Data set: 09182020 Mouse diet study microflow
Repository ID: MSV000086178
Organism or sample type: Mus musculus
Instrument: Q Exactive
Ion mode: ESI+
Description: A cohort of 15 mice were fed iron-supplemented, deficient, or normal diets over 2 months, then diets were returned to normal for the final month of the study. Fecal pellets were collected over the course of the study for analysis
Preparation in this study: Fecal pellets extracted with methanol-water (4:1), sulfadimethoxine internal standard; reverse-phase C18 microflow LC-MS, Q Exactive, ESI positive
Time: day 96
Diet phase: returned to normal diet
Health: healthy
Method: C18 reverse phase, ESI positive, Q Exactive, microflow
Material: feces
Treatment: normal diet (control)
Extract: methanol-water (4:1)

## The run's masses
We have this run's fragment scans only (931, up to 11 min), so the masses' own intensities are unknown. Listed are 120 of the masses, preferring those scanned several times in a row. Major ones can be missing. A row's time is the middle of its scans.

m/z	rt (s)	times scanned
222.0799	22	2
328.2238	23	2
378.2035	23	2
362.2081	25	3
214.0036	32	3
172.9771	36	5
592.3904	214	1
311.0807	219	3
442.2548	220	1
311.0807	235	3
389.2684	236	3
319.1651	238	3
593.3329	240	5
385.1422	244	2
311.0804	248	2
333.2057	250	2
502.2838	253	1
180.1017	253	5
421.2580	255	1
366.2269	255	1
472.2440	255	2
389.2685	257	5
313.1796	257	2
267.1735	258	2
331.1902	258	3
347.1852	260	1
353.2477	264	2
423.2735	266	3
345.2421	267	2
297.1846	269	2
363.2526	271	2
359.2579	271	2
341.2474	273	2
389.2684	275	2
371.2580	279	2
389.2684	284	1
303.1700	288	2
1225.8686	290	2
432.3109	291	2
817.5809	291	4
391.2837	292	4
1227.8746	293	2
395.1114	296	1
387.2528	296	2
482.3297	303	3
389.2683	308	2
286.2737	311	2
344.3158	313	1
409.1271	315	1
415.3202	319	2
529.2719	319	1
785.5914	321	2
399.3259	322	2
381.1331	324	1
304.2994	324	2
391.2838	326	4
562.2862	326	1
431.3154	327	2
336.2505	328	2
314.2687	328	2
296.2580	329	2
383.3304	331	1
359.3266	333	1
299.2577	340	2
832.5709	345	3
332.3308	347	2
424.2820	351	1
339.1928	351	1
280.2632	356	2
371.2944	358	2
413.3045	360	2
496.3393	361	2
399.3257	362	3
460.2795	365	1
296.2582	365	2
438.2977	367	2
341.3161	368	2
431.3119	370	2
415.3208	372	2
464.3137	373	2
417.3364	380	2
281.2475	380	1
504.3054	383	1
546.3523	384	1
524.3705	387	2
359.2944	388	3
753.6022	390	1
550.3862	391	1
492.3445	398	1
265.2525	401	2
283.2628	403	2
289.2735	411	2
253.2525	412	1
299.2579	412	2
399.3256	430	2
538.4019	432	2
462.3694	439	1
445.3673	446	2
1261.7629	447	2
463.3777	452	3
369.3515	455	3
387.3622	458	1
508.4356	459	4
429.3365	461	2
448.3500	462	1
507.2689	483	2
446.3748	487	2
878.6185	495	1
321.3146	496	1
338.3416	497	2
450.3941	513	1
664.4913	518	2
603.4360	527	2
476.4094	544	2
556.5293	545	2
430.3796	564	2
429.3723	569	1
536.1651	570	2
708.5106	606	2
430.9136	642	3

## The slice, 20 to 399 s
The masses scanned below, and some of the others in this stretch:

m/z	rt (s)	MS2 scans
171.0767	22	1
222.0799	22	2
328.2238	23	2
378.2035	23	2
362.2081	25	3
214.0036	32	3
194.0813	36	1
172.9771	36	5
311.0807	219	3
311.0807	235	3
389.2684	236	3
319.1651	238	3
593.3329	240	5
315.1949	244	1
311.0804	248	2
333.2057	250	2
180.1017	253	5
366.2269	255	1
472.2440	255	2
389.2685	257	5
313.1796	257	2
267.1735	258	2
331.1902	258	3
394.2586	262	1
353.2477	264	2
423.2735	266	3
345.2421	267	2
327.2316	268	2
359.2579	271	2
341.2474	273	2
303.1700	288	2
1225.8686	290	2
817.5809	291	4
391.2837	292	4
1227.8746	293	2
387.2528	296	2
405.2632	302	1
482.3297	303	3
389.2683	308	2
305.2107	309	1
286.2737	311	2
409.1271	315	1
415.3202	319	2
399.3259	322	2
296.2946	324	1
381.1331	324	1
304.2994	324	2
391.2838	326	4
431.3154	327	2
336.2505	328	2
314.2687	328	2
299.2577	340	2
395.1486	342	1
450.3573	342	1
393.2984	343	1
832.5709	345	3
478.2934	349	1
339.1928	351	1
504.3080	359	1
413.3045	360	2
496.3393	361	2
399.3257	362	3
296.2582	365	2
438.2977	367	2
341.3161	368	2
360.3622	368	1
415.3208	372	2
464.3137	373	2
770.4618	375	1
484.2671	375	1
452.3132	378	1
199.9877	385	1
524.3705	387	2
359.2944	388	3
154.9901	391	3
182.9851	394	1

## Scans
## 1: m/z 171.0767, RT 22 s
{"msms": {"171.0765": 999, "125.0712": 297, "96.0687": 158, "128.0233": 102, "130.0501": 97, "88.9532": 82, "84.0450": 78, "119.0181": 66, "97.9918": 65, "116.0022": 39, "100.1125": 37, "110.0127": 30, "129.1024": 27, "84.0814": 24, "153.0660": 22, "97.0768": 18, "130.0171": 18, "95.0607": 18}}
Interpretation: The ion is C7H11N2O3+. (p = 1.00)

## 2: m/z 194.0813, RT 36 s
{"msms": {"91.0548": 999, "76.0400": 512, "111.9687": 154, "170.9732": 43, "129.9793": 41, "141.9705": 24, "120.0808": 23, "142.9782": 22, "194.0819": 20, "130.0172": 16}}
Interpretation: Assigned ions: 91.0548 C7H7+, 76.0400 C2H6NO2+. [M+H]+ of C10H11NO3: Phenylacetylglycine, O=C(O)CNC(=O)Cc1ccccc1. (p = 0.90).
Ranked candidates for C10H11NO3 [M+H]+:
Phenylacetylglycine, O=C(O)CNC(=O)Cc1ccccc1 0.90
not listed 0.10

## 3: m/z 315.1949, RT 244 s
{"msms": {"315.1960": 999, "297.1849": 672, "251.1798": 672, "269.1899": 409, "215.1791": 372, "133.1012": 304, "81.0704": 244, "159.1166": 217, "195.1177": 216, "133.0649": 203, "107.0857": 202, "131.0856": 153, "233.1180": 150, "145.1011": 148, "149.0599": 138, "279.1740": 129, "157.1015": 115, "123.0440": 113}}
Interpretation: Peaks explained: 297.1849 C20H25O2+, 251.1798 C19H23+. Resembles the [M+H-H2O]+ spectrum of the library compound (CC1(C(=O)O)CCCC2(C)C1CCC13CC(CCC21)C1(CO)OC31, m/z 317.2111); the precursor differs by -H2. (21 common, 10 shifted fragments) Ion formula C20H27O3+. Treat the relationship as a lead only.

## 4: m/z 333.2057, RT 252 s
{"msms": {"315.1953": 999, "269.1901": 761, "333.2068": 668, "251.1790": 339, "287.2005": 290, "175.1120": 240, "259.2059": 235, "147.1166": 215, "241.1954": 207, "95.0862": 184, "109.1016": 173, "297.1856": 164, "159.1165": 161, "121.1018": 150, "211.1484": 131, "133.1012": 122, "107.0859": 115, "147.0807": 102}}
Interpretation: Assigned product ions: 315.1953 C20H27O3+, 287.2005 C19H27O2+, 269.1901 C19H25O+, 251.1790 C19H23+. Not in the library, but it fragments like a known compound (C=CC1(C)CC(O)C2(CCC3C(C)(C(=O)O)CCCC3(C)C2=O)C1) offset by -2.0157 = -H2. (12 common, 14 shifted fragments) Formula C20H28O4, [M+H]+. The link is tentative.

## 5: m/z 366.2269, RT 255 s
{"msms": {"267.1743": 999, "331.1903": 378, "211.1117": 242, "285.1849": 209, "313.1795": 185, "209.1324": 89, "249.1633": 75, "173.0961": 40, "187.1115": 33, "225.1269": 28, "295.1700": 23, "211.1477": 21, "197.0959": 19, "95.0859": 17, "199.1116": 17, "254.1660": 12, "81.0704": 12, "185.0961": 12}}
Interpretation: Assigned product ions: 331.1903 C20H27O4+, 313.1795 C20H25O3+, 285.1849 C19H25O2+, 267.1743 C19H23O+, 249.1633 C19H21+. C20H32NO5+; most likely C20H28O5 as [M+NH4]+. No structure assigned. (p = 0.98)

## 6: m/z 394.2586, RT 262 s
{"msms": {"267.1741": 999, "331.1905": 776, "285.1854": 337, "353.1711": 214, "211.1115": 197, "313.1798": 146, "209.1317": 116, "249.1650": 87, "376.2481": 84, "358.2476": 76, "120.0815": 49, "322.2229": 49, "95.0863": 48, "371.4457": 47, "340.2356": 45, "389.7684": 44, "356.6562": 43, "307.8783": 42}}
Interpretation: Fragments: 331.1905 C20H27O4+, 285.1854 C19H25O2+, 267.1741 C19H23O+. The ion is C22H36NO5+. (p = 0.96) Class: Prenol lipids.

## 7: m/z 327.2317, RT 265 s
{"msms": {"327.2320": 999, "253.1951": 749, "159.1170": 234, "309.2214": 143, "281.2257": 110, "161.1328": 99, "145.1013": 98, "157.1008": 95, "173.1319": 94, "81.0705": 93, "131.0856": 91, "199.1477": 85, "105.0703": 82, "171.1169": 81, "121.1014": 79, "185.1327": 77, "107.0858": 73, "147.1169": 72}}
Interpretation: Assigned product ions: 309.2214 C22H29O+, 253.1951 C19H25+, 161.1328 C12H17+, 159.1170 C12H15+. The ion is C22H31O2+. (p = 1.00)

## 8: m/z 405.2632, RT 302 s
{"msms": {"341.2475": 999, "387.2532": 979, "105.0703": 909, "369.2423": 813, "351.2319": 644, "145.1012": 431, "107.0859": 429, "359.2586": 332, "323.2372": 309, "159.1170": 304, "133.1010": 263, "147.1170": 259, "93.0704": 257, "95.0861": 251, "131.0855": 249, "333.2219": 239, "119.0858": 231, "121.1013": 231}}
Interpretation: Assigned product ions: 387.2532 C24H35O4+, 369.2423 C24H33O3+, 105.0703 C8H9+. Level 3: related to the [M+H-H2O]+ ion of cholic acid, CC(CCC(=O)O)C1CCC2C3C(O)CC4CC(O)CCC4(C)C3CC(O)C12C, with +O -H2 (+13.9793 Da). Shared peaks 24, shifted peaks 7. That gives C24H37O5+. Treat the relationship as a lead only.

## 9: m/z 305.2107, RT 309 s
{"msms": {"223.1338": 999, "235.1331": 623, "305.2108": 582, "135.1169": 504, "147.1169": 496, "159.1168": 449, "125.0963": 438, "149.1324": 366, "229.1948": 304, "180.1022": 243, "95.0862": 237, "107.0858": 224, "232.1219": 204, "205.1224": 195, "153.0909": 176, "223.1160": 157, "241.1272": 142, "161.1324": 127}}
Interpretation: Fragment formulas: 235.1331 C14H19O3+, 223.1338 C13H19O3+, 147.1169 C11H15+, 135.1169 C10H15+. The ion is C19H29O3+. (p = 1.00)

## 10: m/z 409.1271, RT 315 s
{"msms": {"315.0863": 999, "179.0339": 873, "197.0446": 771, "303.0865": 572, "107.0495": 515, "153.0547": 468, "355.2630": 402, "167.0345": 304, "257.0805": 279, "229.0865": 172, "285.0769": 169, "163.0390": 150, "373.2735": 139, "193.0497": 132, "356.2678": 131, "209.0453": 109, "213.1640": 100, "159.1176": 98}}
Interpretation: Assigned ions: 315.0863 C17H15O6+, 303.0865 C16H15O6+, 197.0446 C9H9O5+, 179.0339 C9H7O4+, 153.0547 C8H9O3+, 107.0495 C7H7O+. C23H21O7+; most likely C23H20O7 as [M+H]+. No structure assigned. (p = 0.96) Class: Diarylheptanoids.

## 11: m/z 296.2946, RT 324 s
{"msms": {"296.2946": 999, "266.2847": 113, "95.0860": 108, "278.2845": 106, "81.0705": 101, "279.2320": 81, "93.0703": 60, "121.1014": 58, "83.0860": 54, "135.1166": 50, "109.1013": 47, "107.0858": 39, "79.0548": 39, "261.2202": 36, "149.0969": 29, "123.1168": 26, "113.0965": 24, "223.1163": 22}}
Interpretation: Assigned ions: 278.2845 C19H36N+, 266.2847 C18H36N+, 95.0860 C7H11+. The ion is C19H38NO+. (p = 0.98)

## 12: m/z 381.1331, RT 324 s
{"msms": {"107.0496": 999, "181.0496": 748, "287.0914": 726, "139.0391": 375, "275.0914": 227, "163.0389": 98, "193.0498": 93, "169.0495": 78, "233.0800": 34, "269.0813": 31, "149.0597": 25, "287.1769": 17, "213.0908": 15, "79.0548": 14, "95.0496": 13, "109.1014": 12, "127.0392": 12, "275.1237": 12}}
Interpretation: The ion is C22H21O6+. (p = 0.99)

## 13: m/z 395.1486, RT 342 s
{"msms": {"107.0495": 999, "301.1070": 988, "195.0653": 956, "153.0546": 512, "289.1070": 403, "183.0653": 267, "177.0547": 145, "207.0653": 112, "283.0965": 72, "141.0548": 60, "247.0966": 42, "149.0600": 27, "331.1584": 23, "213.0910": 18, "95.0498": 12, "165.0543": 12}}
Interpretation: Fragment formulas: 301.1070 C17H17O5+, 107.0495 C7H7O+. The ion is C23H23O6+. (p = 1.00) Class: Diarylheptanoids.

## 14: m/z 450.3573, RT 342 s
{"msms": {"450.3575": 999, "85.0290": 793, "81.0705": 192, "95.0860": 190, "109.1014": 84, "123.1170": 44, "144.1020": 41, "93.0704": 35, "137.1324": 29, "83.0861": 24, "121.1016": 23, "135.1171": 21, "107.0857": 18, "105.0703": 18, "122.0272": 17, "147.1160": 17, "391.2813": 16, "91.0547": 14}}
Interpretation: Fragments: 109.1014 C8H13+, 95.0860 C7H11+, 85.0290 C4H5O2+, 81.0705 C6H9+. The ion is C27H48NO4+. (p = 1.00) Class: Fatty Acyls.

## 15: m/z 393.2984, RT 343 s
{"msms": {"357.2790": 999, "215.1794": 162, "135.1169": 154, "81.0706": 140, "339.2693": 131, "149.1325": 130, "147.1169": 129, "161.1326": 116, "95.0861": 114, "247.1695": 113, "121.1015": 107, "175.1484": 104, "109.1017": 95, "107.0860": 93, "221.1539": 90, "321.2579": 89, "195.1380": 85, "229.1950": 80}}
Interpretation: Losses: H4O2 (two waters) to 357.2790. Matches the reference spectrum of ChenoDeoxyCholic acid. Formula C24H40O4, ion [M+H]+, structure CC(CCC(=O)O)C1CCC2C3C(O)CC4CC(O)CCC4(C)C3CCC12C.

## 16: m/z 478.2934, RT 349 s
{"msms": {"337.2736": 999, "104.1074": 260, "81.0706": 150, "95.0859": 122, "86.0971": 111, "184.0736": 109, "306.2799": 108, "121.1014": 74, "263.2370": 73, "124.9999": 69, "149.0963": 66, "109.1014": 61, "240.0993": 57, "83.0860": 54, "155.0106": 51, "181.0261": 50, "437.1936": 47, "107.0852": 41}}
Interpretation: Assigned product ions: 337.2736 C21H37O3+, 184.0736 C5H15NO4P+, 104.1074 C5H14NO+, 95.0859 C7H11+, 86.0971 C5H12N+, 81.0706 C6H9+. The ion is C23H45NO7P+. (p = 0.99) Class: Glycerophospholipids.

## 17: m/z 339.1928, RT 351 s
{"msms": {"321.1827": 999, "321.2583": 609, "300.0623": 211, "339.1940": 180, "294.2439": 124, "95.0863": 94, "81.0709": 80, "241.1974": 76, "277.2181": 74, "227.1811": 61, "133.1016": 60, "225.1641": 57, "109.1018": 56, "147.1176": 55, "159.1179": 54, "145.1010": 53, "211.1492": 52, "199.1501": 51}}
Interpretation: Fragment formulas: 321.1827 C20H26NaO2+, 133.1016 C10H13+, 95.0863 C7H11+, 81.0709 C6H9+. C20H28NaO3+; most likely C20H28O3 as [M+Na]+. No structure assigned. (p = 0.92).
Ranked candidates for C20H28O3 [M+Na]+:
CC(C)(O)c1ccc2c(c1)CCC1C(C)(C(=O)O)CCCC21C 0.10
CC(C)c1ccc2c(c1)C(O)CC1C(C)(C(=O)O)CCCC21C 0.05
not listed 0.85

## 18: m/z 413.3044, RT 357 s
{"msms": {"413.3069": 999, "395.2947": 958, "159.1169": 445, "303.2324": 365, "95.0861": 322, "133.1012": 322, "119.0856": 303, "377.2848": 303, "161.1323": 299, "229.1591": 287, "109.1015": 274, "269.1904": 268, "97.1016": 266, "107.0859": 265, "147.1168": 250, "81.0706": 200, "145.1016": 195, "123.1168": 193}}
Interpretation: Assigned product ions: 395.2947 C27H39O2+, 159.1169 C12H15+. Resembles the [M+H]+ spectrum of Elemonic acid (CC(C)=CCCC(C(=O)O)C1CCC2(C)C3=C(CCC12C)C1(C)CCC(=O)C(C)(C)C1CC3, m/z 455.3520); the precursor differs by -C3H6. (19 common, 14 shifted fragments) Formula C27H40O3, [M+H]+. Treat the relationship as a lead only.

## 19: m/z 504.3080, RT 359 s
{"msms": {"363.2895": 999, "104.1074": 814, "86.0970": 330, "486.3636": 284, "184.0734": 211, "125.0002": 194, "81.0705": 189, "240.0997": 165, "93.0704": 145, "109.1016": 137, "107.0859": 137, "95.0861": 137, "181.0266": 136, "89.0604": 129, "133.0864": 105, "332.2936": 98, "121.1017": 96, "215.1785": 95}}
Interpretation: Assigned ions: 363.2895 C23H39O3+, 184.0734 C5H15NO4P+, 104.1074 C5H14NO+, 86.0970 C5H12N+. The ion is C25H47NO7P+. (p = 1.00) Class: Glycerophospholipids.

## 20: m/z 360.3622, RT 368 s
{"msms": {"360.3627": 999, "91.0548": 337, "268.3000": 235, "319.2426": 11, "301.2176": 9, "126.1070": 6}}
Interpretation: Fragment formulas: 268.3000 C18H38N+, 91.0548 C7H7+. [M]+ of C25H46N: Cetalkonium, CCCCCCCCCCCCCCCC[N+](C)(C)Cc1ccccc1, or an isomer much like it. (p = 0.97) Class: Benzene and substituted derivatives.

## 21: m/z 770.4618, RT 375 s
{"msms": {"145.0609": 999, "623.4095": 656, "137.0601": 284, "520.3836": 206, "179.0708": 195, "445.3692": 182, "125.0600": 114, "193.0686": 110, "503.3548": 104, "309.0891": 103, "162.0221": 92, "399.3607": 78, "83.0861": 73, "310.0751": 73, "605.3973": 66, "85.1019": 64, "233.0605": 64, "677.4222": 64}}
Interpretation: Tentative composition C39H68N3O10S+. This ion alone may not settle the call. (p = 0.64)

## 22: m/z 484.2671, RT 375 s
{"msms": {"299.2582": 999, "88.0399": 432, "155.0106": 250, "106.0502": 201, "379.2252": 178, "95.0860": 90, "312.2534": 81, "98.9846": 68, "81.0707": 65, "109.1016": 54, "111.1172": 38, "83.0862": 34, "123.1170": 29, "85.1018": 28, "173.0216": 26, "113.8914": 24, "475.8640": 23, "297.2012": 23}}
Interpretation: Peaks explained: 379.2252 C18H36O6P+, 299.2582 C18H35O3+, 155.0106 C3H8O5P+, 106.0502 C3H8NO3+, 95.0860 C7H11+, 88.0399 C3H6NO2+. Tentatively the lipid LPS 15:0 (C21H42NO9P, [M+H]+). (p = 0.65)

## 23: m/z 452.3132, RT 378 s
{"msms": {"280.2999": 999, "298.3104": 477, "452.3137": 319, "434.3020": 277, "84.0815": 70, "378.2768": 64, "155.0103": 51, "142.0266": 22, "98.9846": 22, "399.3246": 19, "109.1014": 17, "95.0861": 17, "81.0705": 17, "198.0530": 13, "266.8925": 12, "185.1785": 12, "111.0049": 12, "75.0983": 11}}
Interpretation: Assigned ions: 298.3104 C19H40NO+, 280.2999 C19H38N+, 84.0815 C5H10N+. Tentatively the lipid LPE O-17:1 (C22H46NO6P, [M+H]+). (p = 0.64)

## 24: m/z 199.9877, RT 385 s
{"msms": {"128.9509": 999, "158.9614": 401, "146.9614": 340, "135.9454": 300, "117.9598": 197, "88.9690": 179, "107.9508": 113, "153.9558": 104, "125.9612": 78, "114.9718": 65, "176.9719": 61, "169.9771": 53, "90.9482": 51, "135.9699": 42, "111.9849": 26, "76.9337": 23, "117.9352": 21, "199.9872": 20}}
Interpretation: Reads as inorganic or metal-containing ion. (p = 0.80)

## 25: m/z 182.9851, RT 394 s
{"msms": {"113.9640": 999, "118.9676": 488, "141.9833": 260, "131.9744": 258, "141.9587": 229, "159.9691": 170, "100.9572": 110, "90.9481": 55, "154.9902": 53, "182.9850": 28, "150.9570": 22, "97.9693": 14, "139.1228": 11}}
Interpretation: Reads as inorganic or metal-containing ion. (p = 0.80)

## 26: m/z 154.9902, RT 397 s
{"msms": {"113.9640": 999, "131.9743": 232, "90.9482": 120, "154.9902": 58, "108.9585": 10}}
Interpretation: Reads as inorganic or metal-containing ion. (p = 0.80)

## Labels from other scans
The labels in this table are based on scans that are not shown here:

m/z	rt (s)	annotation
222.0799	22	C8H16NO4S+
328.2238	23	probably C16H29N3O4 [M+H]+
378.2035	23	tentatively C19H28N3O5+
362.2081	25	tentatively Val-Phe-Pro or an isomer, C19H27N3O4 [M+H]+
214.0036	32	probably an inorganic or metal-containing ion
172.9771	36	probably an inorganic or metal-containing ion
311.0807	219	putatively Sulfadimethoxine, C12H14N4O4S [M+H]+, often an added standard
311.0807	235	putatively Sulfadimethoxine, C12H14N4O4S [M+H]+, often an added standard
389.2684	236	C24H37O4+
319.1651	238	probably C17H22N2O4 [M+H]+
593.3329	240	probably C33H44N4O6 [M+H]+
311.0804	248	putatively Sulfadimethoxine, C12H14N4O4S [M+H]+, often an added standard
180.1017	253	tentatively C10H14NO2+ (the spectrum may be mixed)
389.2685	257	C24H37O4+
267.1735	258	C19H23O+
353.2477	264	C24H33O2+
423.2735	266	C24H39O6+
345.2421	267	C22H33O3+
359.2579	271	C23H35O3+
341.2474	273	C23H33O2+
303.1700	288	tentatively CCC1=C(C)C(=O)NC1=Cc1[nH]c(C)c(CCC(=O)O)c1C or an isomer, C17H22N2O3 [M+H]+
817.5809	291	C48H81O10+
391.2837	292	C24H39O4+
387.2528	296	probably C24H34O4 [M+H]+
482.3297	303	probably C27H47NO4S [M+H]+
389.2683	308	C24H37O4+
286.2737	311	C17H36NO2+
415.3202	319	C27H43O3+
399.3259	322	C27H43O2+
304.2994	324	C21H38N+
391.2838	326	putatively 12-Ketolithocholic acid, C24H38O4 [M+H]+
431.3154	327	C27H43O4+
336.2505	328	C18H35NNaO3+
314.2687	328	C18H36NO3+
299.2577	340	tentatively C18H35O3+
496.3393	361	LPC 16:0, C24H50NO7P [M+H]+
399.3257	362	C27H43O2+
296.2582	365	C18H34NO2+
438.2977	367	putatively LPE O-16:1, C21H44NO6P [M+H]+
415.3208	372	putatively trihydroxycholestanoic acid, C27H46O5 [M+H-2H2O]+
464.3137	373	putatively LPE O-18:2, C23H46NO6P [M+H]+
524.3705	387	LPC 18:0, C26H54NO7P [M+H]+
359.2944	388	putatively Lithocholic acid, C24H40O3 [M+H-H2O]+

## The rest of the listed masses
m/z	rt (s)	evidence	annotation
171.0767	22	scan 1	C7H11N2O3+
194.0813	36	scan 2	Phenylacetylglycine, C10H11NO3 [M+H]+
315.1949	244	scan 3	C20H27O3+
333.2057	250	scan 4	probably C20H28O4 [M+H]+
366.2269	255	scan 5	probably C20H28O5 [M+NH4]+
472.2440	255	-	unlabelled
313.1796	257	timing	probably [M+H-2H2O]+ of the molecule that gives 366.2269 (C20H28O5)
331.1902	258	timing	probably [M+H-H2O]+ of the molecule that gives 366.2269 (C20H28O5)
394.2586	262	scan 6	C22H36NO5+
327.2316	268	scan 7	C22H31O2+
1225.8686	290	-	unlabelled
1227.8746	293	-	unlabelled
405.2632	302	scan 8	C24H37O5+
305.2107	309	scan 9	C19H29O3+
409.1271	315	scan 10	probably C23H20O7 [M+H]+
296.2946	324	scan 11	C19H38NO+
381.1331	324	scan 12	C22H21O6+
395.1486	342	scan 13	C23H23O6+
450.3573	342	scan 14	C27H48NO4+
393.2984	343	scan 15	putatively ChenoDeoxyCholic acid, C24H40O4 [M+H]+
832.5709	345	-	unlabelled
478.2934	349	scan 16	C23H45NO7P+
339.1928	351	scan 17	probably C20H28O3 [M+Na]+
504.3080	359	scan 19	C25H47NO7P+
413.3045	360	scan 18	probably C27H40O3 [M+H]+
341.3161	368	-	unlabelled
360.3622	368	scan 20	Cetalkonium or an isomer, C25H46N [M]+, usually a lab contaminant
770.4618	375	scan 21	tentatively C39H68N3O10S+
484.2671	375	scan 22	tentatively LPS 15:0, C21H42NO9P [M+H]+
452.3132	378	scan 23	tentatively LPE O-17:1, C22H46NO6P [M+H]+
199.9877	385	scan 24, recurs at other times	probably an inorganic or metal-containing ion (perhaps background, or a peak's tail)
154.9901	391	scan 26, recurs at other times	probably an inorganic or metal-containing ion (perhaps background, or a peak's tail)
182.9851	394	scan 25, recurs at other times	probably an inorganic or metal-containing ion (perhaps background, or a peak's tail)

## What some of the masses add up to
- At 255 s, 3 masses probably come from one molecule, C20H28O5: 366.2269 [M+NH4]+, 331.1902 [M+H-H2O]+ and 313.1796 [M+H-2H2O]+.